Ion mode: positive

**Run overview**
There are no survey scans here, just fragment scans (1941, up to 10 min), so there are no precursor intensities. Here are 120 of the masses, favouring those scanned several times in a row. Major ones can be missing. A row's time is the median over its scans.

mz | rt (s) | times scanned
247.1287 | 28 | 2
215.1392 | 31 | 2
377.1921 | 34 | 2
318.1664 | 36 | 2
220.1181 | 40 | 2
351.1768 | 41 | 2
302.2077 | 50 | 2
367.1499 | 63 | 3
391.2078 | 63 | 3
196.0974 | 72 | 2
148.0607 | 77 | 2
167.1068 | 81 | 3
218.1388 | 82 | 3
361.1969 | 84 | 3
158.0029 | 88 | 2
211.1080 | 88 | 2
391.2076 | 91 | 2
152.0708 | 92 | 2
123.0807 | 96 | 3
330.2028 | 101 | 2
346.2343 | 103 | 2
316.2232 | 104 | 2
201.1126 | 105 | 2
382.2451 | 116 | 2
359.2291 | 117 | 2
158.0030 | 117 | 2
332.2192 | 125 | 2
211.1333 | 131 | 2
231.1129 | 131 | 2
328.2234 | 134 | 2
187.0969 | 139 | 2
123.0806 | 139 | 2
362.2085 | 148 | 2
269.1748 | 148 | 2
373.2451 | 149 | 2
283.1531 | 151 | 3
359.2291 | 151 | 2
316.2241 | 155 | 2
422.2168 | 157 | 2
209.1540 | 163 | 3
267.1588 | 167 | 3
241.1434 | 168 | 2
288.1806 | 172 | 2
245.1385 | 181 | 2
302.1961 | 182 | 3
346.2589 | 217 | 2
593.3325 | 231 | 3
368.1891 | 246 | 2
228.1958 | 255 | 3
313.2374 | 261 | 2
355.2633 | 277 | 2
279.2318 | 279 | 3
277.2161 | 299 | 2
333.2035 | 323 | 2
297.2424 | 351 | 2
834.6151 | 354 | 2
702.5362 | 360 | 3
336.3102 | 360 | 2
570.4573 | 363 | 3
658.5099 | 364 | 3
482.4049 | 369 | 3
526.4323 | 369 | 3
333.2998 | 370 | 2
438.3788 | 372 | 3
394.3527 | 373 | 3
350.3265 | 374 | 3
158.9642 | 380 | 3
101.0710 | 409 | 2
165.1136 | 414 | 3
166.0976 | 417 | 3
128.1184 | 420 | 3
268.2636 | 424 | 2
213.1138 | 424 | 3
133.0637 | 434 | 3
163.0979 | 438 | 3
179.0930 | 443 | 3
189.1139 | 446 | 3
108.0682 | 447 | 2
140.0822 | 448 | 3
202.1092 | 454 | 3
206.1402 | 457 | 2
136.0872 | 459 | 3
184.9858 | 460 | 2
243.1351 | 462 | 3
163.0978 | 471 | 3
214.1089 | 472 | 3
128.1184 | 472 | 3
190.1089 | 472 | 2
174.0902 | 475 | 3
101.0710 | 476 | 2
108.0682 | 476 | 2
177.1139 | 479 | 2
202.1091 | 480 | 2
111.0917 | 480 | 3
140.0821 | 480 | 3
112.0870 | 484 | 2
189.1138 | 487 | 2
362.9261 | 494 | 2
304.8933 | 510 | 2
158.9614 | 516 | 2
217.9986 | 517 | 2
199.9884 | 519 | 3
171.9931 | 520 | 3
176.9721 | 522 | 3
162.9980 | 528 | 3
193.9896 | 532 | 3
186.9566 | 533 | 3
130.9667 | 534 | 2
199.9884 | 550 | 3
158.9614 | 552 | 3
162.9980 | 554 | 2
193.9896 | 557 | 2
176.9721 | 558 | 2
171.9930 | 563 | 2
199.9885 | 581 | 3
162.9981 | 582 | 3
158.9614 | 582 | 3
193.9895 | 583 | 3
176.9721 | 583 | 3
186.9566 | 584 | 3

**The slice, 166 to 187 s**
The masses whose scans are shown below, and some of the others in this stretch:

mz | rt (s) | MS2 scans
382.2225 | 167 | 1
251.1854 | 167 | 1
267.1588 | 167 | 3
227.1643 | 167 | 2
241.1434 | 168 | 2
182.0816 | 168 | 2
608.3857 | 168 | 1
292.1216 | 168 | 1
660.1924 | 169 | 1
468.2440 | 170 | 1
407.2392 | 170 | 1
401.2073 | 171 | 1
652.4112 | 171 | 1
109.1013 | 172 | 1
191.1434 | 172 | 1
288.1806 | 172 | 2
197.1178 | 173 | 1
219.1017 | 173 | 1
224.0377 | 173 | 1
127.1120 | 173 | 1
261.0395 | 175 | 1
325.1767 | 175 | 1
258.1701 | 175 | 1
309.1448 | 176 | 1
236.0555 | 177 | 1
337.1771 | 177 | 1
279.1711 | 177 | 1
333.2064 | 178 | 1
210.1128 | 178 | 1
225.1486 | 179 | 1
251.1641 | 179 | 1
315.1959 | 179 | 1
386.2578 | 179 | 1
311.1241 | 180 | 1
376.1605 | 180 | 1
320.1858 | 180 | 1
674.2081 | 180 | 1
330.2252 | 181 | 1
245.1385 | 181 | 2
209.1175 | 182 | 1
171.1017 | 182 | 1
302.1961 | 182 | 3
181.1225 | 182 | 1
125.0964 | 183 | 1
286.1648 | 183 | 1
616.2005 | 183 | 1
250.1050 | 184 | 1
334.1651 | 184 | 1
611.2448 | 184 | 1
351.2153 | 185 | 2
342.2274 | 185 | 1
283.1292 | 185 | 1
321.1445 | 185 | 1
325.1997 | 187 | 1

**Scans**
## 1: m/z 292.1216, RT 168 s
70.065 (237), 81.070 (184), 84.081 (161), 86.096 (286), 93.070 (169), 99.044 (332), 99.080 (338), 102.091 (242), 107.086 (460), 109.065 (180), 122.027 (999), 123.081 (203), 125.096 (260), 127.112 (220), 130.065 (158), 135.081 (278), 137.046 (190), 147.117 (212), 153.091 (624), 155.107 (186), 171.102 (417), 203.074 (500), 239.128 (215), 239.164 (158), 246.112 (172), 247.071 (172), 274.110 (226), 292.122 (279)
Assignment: Ion C12H22NO5S+, likely [M+H]+ of C12H21NO5S; structure open. Likely class: Carboxylic acids and derivatives.
Peak assignments:
  70.065 C4H8N+
  81.070 C6H9+
  84.081 C5H10N+
  86.096 C5H12N+
  93.070 C7H9+ (C5H13NO5S lost)
  99.044 C5H7O2+ (C7H15NO3S lost)
  99.080 C6H11O+ (C6H11NO4S lost)
  102.091 C5H12NO+ (C7H10O4S lost)
  107.086 C8H11+ (C4H11NO5S lost)
  109.065 C7H9O+ (C5H13NO4S lost)
  122.027 C3H8NO2S+ (C9H14O3 lost)
  123.081 C8H11O+ (C4H11NO4S lost)
  125.096 C8H13O+ (C4H9NO4S lost)
  127.112 C8H15O+ (C4H7NO4S lost)
  130.065 C9H8N+
  135.081 C9H11O+
  147.117 C11H15+
  153.091 C9H13O2+ (C3H9NO3S lost)
  155.107 C9H15O2+ (C3H7NO3S lost)
  171.102 C9H15O3+ (C3H7NO2S lost)
  203.074 C9H15O3S+ (C3H7NO2 lost)
  292.122 C12H22NO5S+ precursor

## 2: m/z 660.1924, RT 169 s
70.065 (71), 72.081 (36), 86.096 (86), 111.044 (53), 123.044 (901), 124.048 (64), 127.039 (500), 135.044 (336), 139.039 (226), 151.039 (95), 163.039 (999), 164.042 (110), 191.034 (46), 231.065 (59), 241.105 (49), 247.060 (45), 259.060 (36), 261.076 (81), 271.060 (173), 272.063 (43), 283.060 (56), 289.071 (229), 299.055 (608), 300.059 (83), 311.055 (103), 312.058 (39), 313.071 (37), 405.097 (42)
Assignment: Ion C31H34NO15+, likely [M+NH4]+ of C31H30O15; structure open.
Peak assignments:
  111.044 C6H7O2+
  123.044 C7H7O2+
  127.039 C6H7O3+
  135.044 C8H7O2+
  139.039 C7H7O3+
  151.039 C8H7O3+
  163.039 C9H7O3+
  191.034 C10H7O4+
  231.065 C13H11O4+
  247.060 C13H11O5+
  261.076 C14H13O5+
  271.060 C15H11O5+
  283.060 C16H11O5+
  289.071 C15H13O6+
  299.055 C16H11O6+
  311.055 C17H11O6+
  405.097 C23H17O7+

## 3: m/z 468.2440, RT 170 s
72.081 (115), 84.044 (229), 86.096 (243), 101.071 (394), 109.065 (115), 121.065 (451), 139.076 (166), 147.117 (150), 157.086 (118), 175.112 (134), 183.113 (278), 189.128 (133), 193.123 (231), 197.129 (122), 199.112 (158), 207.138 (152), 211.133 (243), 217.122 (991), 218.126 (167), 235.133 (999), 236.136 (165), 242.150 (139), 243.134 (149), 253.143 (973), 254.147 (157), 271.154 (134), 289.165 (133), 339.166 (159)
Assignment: Composition C20H38NO11+; not identified further.
Peak assignments:
  109.065 C7H9O+
  121.065 C8H9O+
  139.076 C8H11O2+
  147.117 C11H15+
  157.086 C8H13O3+
  175.112 C12H15O+
  189.128 C13H17O+
  193.123 C12H17O2+
  199.112 C14H15O+
  207.138 C13H19O2+
  211.133 C12H19O3+
  217.122 C14H17O2+
  235.133 C14H19O3+
  253.143 C14H21O4+
  271.154 C14H23O5+ (C6H15NO6 lost)
  289.165 C14H25O6+ (C6H13NO5 lost)
  339.166 C14H27O9+ (C6H11NO2 lost)

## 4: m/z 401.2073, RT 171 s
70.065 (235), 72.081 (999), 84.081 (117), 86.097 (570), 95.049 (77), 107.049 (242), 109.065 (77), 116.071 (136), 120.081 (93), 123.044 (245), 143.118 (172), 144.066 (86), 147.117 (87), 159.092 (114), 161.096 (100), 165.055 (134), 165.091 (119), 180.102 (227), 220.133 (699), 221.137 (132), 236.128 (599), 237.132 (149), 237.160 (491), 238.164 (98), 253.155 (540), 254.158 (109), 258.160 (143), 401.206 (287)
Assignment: Ion C22H29N2O5+, likely [M+H]+ of C22H28N2O5; structure open.
Peak assignments:
  70.065 C4H8N+
  72.081 C4H10N+
  84.081 C5H10N+
  86.097 C5H12N+
  95.049 C6H7O+
  107.049 C7H7O+
  109.065 C7H9O+
  116.071 C5H10NO2+
  120.081 C8H10N+
  123.044 C7H7O2+
  143.118 C7H15N2O+
  144.066 C6H10NO3+
  147.117 C11H15+
  159.092 C10H11N2+
  161.096 C11H13O+
  165.055 C9H9O3+
  165.091 C10H13O2+
  180.102 C10H14NO2+
  220.133 C13H18NO2+ (C9H11NO3 lost)
  236.128 C13H18NO3+ (C9H11NO2 lost)
  237.160 C13H21N2O2+ (C9H8O3 lost)
  253.155 C13H21N2O3+ (C9H8O2 lost)
  401.206 C22H29N2O5+ precursor
Chance of each structure for C22H28N2O5 [M+H]+:
  O=C(CCc1ccc(O)cc1)NCCCCNC(=O)CCc1ccc(O)c(O)c1 (in silico) (22%)
  something else (78%)

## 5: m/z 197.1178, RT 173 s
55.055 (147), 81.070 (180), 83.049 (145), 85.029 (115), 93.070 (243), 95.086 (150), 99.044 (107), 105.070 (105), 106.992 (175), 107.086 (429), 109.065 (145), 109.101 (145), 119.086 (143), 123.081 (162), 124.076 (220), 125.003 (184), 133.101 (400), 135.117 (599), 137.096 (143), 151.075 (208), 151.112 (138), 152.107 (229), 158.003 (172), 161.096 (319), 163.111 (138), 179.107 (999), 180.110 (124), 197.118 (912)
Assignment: Tentative: Loliolide (C11H16O3, [M+H]+), CC1(C)CC(O)CC2(C)OC(=O)C=C12, or a close isomer.
Peak assignments:
  81.070 C6H9+ (C5H8O3 lost)
  83.049 C5H7O+ (C6H10O2 lost)
  93.070 C7H9+ (C4H8O3 lost)
  95.086 C7H11+ (C4H6O3 lost)
  99.044 C5H7O2+ (C6H10O lost)
  105.070 C8H9+ (C3H8O3 lost)
  107.086 C8H11+ (C3H6O3 lost)
  109.065 C7H9O+ (C4H8O2 lost)
  109.101 C8H13+ (C3H4O3 lost)
  119.086 C9H11+ (C2H6O3 lost)
  123.081 C8H11O+ (C3H6O2 lost)
  133.101 C10H13+ (CH2O2 + H2O lost)
  135.117 C10H15+ (CH2O3 lost)
  137.096 C9H13O+ (C2H4O2 lost)
  151.075 C9H11O2+ (C2H6O lost)
  151.112 C10H15O+ (CH2O2 lost)
  161.096 C11H13O+ (2 H2O lost)
  179.107 C11H15O2+ (H2O lost)
  197.118 C11H17O3+ precursor

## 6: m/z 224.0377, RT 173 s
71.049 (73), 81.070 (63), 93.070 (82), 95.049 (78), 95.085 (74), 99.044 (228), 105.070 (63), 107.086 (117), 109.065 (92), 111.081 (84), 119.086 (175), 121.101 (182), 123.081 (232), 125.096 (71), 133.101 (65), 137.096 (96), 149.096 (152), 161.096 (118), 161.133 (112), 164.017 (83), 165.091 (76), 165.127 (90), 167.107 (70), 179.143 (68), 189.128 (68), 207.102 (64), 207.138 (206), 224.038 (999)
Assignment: Losses from the precursor: C2H4O2 to 164.017. By mass alone: 109.065 C7H9O+, 105.070 C8H9+, 99.044 C5H7O2+, 95.049 C6H7O+, 93.070 C7H9+, 81.070 C6H9+, 71.049 C4H7O+.

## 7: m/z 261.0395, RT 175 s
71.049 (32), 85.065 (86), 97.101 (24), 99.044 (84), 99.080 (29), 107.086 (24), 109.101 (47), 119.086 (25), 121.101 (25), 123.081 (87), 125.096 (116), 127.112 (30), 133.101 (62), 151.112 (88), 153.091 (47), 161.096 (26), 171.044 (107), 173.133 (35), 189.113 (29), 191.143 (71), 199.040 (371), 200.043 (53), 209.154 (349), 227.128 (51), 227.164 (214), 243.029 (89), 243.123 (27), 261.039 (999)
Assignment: Composition C13H9O6+; not identified further.

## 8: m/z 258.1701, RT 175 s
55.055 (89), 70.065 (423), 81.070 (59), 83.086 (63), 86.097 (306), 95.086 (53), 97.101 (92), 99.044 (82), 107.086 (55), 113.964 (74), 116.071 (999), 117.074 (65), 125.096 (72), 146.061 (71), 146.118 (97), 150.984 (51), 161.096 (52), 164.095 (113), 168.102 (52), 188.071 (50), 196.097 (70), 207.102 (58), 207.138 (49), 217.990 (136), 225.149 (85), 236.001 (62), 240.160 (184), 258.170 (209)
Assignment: Ion C13H24NO4+, likely [M+H]+ of C13H23NO4; structure open.
Peak assignments:
  55.055 C4H7+
  70.065 C4H8N+ (C9H16O4 lost)
  81.070 C6H9+ (C7H15NO4 lost)
  83.086 C6H11+ (C7H13NO4 lost)
  86.097 C5H12N+ (C8H12O4 lost)
  95.086 C7H11+ (C6H13NO4 lost)
  97.101 C7H13+ (C6H11NO4 lost)
  99.044 C5H7O2+ (C8H17NO2 lost)
  107.086 C8H11+ (C5H13NO4 lost)
  116.071 C5H10NO2+ (C8H14O2 lost)
  125.096 C8H13O+ (C5H11NO3 lost)
  146.118 C7H16NO2+ (C6H8O2 lost)
  161.096 C11H13O+
  168.102 C9H14NO2+ (C4H10O2 lost)
  196.097 C10H14NO3+
  240.160 C13H22NO3+ (H2O lost)
  258.170 C13H24NO4+ precursor
Chance of each structure for C13H23NO4 [M+H]+:
  CCCCCC(O)CC(=O)N1CCCC1C(=O)O (in silico) (13%)
  something else (87%)

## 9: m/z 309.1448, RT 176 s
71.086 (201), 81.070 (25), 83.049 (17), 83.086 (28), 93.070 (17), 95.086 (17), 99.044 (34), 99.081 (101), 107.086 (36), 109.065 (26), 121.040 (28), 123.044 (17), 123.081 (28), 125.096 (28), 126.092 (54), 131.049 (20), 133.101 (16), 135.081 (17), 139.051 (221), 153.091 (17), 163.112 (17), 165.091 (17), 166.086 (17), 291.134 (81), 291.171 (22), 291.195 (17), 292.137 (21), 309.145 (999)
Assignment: Ion C15H21N2O5+, likely [M+H]+ of C15H20N2O5; structure open.
Peak assignments:
  71.086 C5H11+
  81.070 C6H9+
  83.049 C5H7O+
  83.086 C6H11+
  93.070 C7H9+
  95.086 C7H11+
  99.044 C5H7O2+
  99.081 C6H11O+
  107.086 C8H11+
  109.065 C7H9O+
  121.040 C6H5N2O+ (C9H16O4 lost)
  123.044 C7H7O2+ (C8H14N2O3 lost)
  123.081 C8H11O+ (C7H10N2O4 lost)
  125.096 C8H13O+ (C7H8N2O4 lost)
  126.092 C7H12NO+ (C8H9NO4 lost)
  131.049 C9H7O+ (C6H14N2O4 lost)
  133.101 C10H13+ (C5H8N2O5 lost)
  135.081 C9H11O+ (C6H10N2O4 lost)
  139.051 C6H7N2O2+ (C9H14O3 lost)
  153.091 C9H13O2+ (C6H8N2O3 lost)
  163.112 C11H15O+ (C4H6N2O4 lost)
  165.091 C10H13O2+ (C5H8N2O3 lost)
  166.086 C9H12NO2+ (C6H9NO3 lost)
  291.134 C15H19N2O4+ (H2O lost)
  309.145 C15H21N2O5+ precursor

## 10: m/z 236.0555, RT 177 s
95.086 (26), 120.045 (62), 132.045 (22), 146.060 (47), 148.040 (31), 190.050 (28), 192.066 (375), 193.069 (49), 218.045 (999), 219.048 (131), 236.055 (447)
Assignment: Ion C11H10NO5+, likely [M+H]+ of C11H9NO5; structure open.
Peak assignments:
  120.045 C7H6NO+ (C4H4O4 lost)
  146.060 C9H8NO+ (C2H2O4 lost)
  192.066 C10H10NO3+ (CO2 lost)
  218.045 C11H8NO4+ (H2O lost)
  236.055 C11H10NO5+ precursor

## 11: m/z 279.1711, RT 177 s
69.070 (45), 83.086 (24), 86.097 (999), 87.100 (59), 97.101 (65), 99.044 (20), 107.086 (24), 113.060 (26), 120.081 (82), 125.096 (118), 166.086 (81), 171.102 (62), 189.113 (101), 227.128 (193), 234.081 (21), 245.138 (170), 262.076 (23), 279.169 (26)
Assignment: Ion C15H23N2O3+, likely [M+H]+ of C15H22N2O3; structure open.
Peak assignments:
  69.070 C5H9+
  86.097 C5H12N+ (C10H11NO3 lost)
  97.101 C7H13+ (C8H10N2O3 lost)
  120.081 C8H10N+ (C7H13NO3 lost)
  125.096 C8H13O+ (C7H10N2O2 lost)
  166.086 C9H12NO2+ (C6H11NO lost)
  171.102 C9H15O3+ (C6H8N2 lost)
  279.169 C15H23N2O3+ precursor
Chance of each structure for C15H22N2O3 [M+H]+:
  H-Leu-Phe-OH, CC(C)CC(N)C(=O)NC(Cc1ccccc1)C(=O)O (6%)
  H-Ile-Phe, CCC(C)C(N)C(=O)NC(Cc1ccccc1)C(=O)O (4%)
  something else (90%)

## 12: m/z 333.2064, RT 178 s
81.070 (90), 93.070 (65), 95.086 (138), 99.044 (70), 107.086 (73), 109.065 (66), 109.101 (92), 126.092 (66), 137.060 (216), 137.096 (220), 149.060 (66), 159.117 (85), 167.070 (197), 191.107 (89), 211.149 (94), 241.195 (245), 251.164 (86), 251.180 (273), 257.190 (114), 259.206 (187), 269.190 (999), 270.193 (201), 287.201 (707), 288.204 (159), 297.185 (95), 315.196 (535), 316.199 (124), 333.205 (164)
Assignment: Composition C20H29O4+; not identified further.
Peak assignments:
  81.070 C6H9+
  93.070 C7H9+
  95.086 C7H11+
  99.044 C5H7O2+
  107.086 C8H11+
  109.065 C7H9O+
  109.101 C8H13+
  137.060 C8H9O2+ (C12H20O2 lost)
  137.096 C9H13O+ (C11H16O3 lost)
  149.060 C9H9O2+ (C11H20O2 lost)
  159.117 C12H15+ (C8H14O4 lost)
  167.070 C9H11O3+ (C11H18O lost)
  191.107 C12H15O2+ (C8H14O2 lost)
  211.149 C16H19+ (C4H10O4 lost)
  241.195 C18H25+ (C2H4O4 lost)
  251.164 C15H23O3+ (C5H6O lost)
  251.180 C19H23+
  257.190 C18H25O+ (C2H4O3 lost)
  259.206 C18H27O+ (C2H2O3 lost)
  269.190 C19H25O+ (CH2O2 + H2O lost)
  287.201 C19H27O2+ (CH2O2 lost)
  297.185 C20H25O2+ (2 H2O lost)
  315.196 C20H27O3+ (H2O lost)
  333.205 C20H29O4+ precursor

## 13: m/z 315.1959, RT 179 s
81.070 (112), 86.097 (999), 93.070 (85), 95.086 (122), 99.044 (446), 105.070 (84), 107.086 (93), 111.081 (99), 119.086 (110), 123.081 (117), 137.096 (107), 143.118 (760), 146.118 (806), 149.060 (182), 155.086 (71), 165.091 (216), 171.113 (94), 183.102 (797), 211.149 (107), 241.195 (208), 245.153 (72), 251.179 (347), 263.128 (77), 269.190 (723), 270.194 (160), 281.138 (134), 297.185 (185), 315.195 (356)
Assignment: Losses from the precursor: H2O to 297.185, CH2O2 to 269.190, CH2O2 + H2O to 251.179, C2H2O3 to 241.195. By mass alone: 155.086 C12H11+, 143.118 C7H15N2O+, 137.096 C9H13O+, 123.081 C8H11O+, 119.086 C9H11+, 111.081 C7H11O+, 107.086 C8H11+, 105.070 C8H9+, 99.044 C5H7O2+, 95.086 C7H11+, 93.070 C7H9+, 86.097 C5H12N+, 81.070 C6H9+.

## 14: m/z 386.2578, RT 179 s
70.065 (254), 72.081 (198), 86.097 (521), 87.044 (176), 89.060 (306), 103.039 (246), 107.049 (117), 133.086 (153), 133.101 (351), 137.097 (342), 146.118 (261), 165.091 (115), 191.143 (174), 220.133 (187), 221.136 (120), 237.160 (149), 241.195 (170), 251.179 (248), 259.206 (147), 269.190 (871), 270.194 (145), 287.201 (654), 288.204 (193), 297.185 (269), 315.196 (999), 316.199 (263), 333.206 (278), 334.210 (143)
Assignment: By mass alone: 146.118 C7H16NO2+, 137.097 C9H13O+, 133.101 C10H13+, 133.086 C6H13O3+, 107.049 C7H7O+, 103.039 C4H7O3+, 89.060 C4H9O2+, 87.044 C4H7O2+, 86.097 C5H12N+, 72.081 C4H10N+, 70.065 C4H8N+.

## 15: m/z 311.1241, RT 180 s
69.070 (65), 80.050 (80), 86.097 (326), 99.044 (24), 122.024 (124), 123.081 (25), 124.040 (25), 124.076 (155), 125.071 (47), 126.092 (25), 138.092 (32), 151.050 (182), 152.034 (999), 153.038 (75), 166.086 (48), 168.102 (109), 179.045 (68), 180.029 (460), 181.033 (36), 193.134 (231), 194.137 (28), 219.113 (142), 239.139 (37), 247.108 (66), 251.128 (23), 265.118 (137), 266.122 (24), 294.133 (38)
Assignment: Ion C14H19N2O6+, likely [M+H]+ of C14H18N2O6; structure open.
Peak assignments:
  69.070 C5H9+
  80.050 C5H6N+
  86.097 C5H12N+
  122.024 C6H4NO2+ (C8H15NO4 lost)
  124.076 C7H10NO+ (C7H9NO5 lost)
  125.071 C6H9N2O+ (C8H10O5 lost)
  151.050 C7H7N2O2+ (C7H12O4 lost)
  152.034 C7H6NO3+ (C7H13NO3 lost)
  166.086 C9H12NO2+ (C5H7NO4 lost)
  168.102 C9H14NO2+ (C5H5NO4 lost)
  179.045 C8H7N2O3+ (C6H12O3 lost)
  180.029 C8H6NO4+ (C6H13NO2 lost)
  193.134 C11H17N2O+ (C3H2O5 lost)
  219.113 C12H15N2O2+ (C2H4O4 lost)
  247.108 C13H15N2O3+ (CH2O2 + H2O lost)
  265.118 C13H17N2O4+ (CH2O2 lost)

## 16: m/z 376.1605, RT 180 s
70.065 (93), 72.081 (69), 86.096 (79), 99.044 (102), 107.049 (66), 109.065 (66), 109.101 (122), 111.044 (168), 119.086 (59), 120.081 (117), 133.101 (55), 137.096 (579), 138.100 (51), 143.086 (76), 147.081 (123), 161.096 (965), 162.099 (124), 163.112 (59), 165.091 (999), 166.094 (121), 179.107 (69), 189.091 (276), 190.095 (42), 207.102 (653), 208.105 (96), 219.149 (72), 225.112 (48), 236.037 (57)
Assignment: Ion C16H26NO9+, likely [M+NH4]+ of C16H22O9; structure open.
Peak assignments:
  99.044 C5H7O2+
  107.049 C7H7O+
  109.065 C7H9O+
  109.101 C8H13+
  111.044 C6H7O2+
  119.086 C9H11+
  133.101 C10H13+
  137.096 C9H13O+
  143.086 C11H11+
  147.081 C10H11O+
  161.096 C11H13O+
  163.112 C11H15O+
  165.091 C10H13O2+
  179.107 C11H15O2+ (C5H11NO7 lost)
  189.091 C12H13O2+
  207.102 C12H15O3+ (C4H11NO6 lost)
  225.112 C12H17O4+ (C4H9NO5 lost)

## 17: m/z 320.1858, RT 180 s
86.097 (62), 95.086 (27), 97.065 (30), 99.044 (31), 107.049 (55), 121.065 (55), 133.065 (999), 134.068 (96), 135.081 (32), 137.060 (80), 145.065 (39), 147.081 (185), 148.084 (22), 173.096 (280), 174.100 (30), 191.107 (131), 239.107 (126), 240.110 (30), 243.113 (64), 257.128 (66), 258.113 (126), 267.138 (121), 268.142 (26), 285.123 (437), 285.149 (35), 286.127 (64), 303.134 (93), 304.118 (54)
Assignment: Ion C18H26NO4+, likely [M+NH4]+ of C18H22O4; structure open.
Peak assignments:
  107.049 C7H7O+
  121.065 C8H9O+ (C10H17NO3 lost)
  133.065 C9H9O+ (C9H17NO3 lost)
  137.060 C8H9O2+ (C10H17NO2 lost)
  147.081 C10H11O+ (C8H15NO3 lost)
  173.096 C12H13O+ (C6H13NO3 lost)
  191.107 C12H15O2+ (C6H11NO2 lost)
  239.107 C16H15O2+
  258.113 C15H16NO3+
  267.138 C18H19O2+ (2 H2O + NH3 lost)

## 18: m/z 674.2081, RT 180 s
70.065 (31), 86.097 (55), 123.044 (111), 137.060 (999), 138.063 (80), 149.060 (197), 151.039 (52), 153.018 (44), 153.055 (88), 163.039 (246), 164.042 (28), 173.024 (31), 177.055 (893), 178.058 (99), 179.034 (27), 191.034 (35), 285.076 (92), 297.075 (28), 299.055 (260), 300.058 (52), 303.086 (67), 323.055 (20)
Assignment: Ion C32H36NO15+, likely [M+NH4]+ of C32H32O15; structure open.
Peak assignments:
  123.044 C7H7O2+
  137.060 C8H9O2+
  149.060 C9H9O2+
  151.039 C8H7O3+
  153.018 C7H5O4+
  153.055 C8H9O3+
  163.039 C9H7O3+
  177.055 C10H9O3+
  285.076 C16H13O5+
  299.055 C16H11O6+
  303.086 C16H15O6+

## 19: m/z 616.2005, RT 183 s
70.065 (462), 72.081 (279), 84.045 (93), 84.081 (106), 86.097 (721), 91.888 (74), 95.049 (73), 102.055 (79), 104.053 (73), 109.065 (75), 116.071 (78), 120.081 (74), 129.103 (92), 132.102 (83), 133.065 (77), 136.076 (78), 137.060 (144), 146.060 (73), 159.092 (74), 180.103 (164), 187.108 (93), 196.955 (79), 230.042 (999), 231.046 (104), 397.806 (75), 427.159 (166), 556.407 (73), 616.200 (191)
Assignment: Ion C28H35NNaO13+, likely [M+Na]+ of C28H35NO13; structure open. Another ion of the same compound would help confirm this.
Peak assignments:
  70.065 C4H8N+
  72.081 C4H10N+
  84.045 C4H6NO+
  84.081 C5H10N+
  86.097 C5H12N+
  95.049 C6H7O+
  102.055 C4H8NO2+
  109.065 C7H9O+
  116.071 C5H10NO2+
  120.081 C8H10N+
  132.102 C6H14NO2+
  133.065 C9H9O+
  136.076 C8H10NO+
  137.060 C8H9O2+
  146.060 C9H8NO+
  180.103 C10H14NO2+
  230.042 C10H9NNaO4+
  616.200 C28H35NNaO13+ precursor

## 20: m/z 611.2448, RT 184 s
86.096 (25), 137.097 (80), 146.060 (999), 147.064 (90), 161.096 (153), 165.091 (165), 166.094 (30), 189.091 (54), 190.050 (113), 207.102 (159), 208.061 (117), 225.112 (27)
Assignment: Comes out with scan 19, and together they fit one molecule, C28H35NO13, as [M+Na]+ there and [M+NH4]+ here. The ion is then C28H39N2O13+.
Peak assignments:
  137.097 C9H13O+
  146.060 C9H8NO+
  161.096 C11H13O+
  165.091 C10H13O2+
  189.091 C12H13O2+
  190.050 C10H8NO3+
  207.102 C12H15O3+
  208.061 C10H10NO4+
Chance of each structure for C28H35NO13 [M+NH4]+:
  CC(=CC=CCC(C)C(O)CC(=O)O)C(=O)OCC1OC(OC2(C(=O)O)CC(=O)Nc3ccccc32)C(O)C(O)C1O (41%)
  something else (59%)

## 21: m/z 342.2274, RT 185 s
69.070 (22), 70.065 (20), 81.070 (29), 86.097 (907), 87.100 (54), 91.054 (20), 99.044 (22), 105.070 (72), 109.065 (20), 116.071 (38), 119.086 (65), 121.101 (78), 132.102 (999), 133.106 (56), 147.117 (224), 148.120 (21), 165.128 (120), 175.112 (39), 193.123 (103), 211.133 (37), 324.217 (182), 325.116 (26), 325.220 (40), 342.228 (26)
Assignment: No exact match. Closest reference: FA 10:1 amide of leucine ([M+H]+ 284.2220), shifted by +58.0055 (+C2H2O2). So [M+H]+ of C18H31NO5. The formula is firmer than the structure.
Peak assignments:
  69.070 C5H9+
  81.070 C6H9+
  86.097 C5H12N+
  132.102 C6H14NO2+
  193.123 C12H17O2+ (C6H15NO3 lost)
  211.133 C12H19O3+ (C6H13NO2 lost)
  324.217 C18H30NO4+ (H2O lost)
  342.228 C18H32NO5+ precursor

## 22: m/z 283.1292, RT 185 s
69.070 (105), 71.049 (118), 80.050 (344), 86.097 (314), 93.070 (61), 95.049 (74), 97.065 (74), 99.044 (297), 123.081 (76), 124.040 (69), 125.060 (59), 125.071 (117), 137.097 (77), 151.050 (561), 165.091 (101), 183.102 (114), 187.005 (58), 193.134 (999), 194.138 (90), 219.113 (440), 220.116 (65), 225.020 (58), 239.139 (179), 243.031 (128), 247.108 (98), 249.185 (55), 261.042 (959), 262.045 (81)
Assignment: Tentative composition C13H19N2O5+. The call may need more than this one scan.
Peak assignments:
  69.070 C5H9+
  71.049 C4H7O+
  80.050 C5H6N+
  86.097 C5H12N+ (C8H7NO5 lost)
  93.070 C7H9+ (C6H10N2O5 lost)
  95.049 C6H7O+ (C7H12N2O4 lost)
  97.065 C6H9O+ (C7H10N2O4 lost)
  99.044 C5H7O2+ (C8H12N2O3 lost)
  123.081 C8H11O+ (C5H8N2O4 lost)
  124.040 C6H6NO2+ (C7H13NO3 lost)
  125.060 C7H9O2+ (C6H10N2O3 lost)
  125.071 C6H9N2O+ (C7H10O4 lost)
  137.097 C9H13O+ (C4H6N2O4 lost)
  151.050 C7H7N2O2+ (C6H12O3 lost)
  165.091 C10H13O2+ (C3H6N2O3 lost)
  183.102 C10H15O3+ (C3H4N2O2 lost)
  193.134 C11H17N2O+ (C2H2O4 lost)
  219.113 C12H15N2O2+ (CH2O2 + H2O lost)
  239.139 C12H19N2O3+ (CO2 lost)
  247.108 C13H15N2O3+ (2 H2O lost)

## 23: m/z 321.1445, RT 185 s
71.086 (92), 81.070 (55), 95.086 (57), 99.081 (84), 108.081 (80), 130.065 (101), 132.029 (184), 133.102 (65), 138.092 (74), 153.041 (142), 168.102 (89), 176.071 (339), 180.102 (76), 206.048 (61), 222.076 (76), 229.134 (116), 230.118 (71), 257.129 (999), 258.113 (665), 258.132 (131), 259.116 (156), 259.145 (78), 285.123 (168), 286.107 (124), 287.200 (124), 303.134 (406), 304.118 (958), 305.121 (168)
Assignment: Ion C16H21N2O5+, likely [M+H]+ of C16H20N2O5; structure open.
Peak assignments:
  71.086 C5H11+
  81.070 C6H9+
  95.086 C7H11+
  99.081 C6H11O+
  108.081 C7H10N+
  130.065 C9H8N+ (C7H13NO5 lost)
  132.029 C4H6NO4+ (C12H15NO lost)
  133.102 C10H13+ (C6H8N2O5 lost)
  138.092 C8H12NO+ (C8H9NO4 lost)
  168.102 C9H14NO2+ (C7H7NO3 lost)
  176.071 C10H10NO2+ (C6H11NO3 lost)
  180.102 C10H14NO2+ (C6H7NO3 lost)
  222.076 C11H12NO4+ (C5H9NO lost)
  229.134 C14H17N2O+ (C2H4O4 lost)
  230.118 C14H16NO2+ (C2H5NO3 lost)
  257.129 C15H17N2O2+ (CH2O2 + H2O lost)
  258.113 C15H16NO3+ (CH5NO2 lost)
  259.145 C15H19N2O2+ (CH2O3 lost)
  285.123 C16H17N2O3+ (2 H2O lost)
  286.107 C16H16NO4+ (H2O + NH3 lost)
  303.134 C16H19N2O4+ (H2O lost)
  304.118 C16H18NO5+ (NH3 lost)

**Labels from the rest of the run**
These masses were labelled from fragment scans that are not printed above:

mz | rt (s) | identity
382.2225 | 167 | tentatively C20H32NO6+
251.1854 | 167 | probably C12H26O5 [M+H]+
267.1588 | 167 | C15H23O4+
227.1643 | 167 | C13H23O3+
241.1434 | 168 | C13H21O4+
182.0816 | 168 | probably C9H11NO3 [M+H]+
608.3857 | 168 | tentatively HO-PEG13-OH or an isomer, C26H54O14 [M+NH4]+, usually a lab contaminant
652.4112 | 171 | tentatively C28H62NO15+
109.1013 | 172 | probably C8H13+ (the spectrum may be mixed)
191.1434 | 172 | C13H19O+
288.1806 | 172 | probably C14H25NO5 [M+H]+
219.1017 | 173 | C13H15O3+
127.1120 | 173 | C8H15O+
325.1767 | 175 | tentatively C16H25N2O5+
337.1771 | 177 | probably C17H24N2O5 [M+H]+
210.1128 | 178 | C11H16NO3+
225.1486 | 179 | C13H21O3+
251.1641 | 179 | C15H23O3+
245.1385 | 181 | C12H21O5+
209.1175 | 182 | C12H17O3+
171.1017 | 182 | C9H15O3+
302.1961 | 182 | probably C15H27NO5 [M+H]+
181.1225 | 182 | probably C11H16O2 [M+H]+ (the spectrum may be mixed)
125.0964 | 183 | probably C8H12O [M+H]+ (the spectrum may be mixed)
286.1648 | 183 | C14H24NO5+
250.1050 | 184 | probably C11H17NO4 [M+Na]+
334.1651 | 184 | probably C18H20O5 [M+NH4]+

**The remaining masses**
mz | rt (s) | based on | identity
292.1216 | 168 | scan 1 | probably C12H21NO5S [M+H]+
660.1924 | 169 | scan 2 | probably C31H30O15 [M+NH4]+
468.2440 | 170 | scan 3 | C20H38NO11+
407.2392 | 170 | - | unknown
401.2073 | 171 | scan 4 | probably C22H28N2O5 [M+H]+
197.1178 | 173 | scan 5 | tentatively Loliolide or an isomer, C11H16O3 [M+H]+
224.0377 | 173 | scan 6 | unknown
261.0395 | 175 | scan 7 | probably C13H9O6+
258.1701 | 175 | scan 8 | probably C13H23NO4 [M+H]+
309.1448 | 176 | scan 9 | probably C15H20N2O5 [M+H]+
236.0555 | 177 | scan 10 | probably C11H9NO5 [M+H]+
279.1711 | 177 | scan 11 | probably C15H22N2O3 [M+H]+
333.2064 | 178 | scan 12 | C20H29O4+
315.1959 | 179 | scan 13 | unknown
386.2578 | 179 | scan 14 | unknown
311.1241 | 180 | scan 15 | probably C14H18N2O6 [M+H]+
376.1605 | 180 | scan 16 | probably C16H22O9 [M+NH4]+
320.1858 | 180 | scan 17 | probably C18H22O4 [M+NH4]+
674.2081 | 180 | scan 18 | probably C32H32O15 [M+NH4]+
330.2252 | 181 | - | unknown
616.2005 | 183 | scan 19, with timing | probably [M+Na]+ of the molecule that gives 611.2448 (C28H35NO13)
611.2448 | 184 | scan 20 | probably C28H35NO13 [M+NH4]+
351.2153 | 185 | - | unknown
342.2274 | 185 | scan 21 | probably C18H31NO5 [M+H]+
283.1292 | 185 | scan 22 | tentatively C13H19N2O5+
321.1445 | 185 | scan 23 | probably C16H20N2O5 [M+H]+
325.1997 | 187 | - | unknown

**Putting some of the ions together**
- At 184 s, 2 masses probably come from one molecule, C28H35NO13: 611.2448 [M+NH4]+ and 616.2005 [M+Na]+.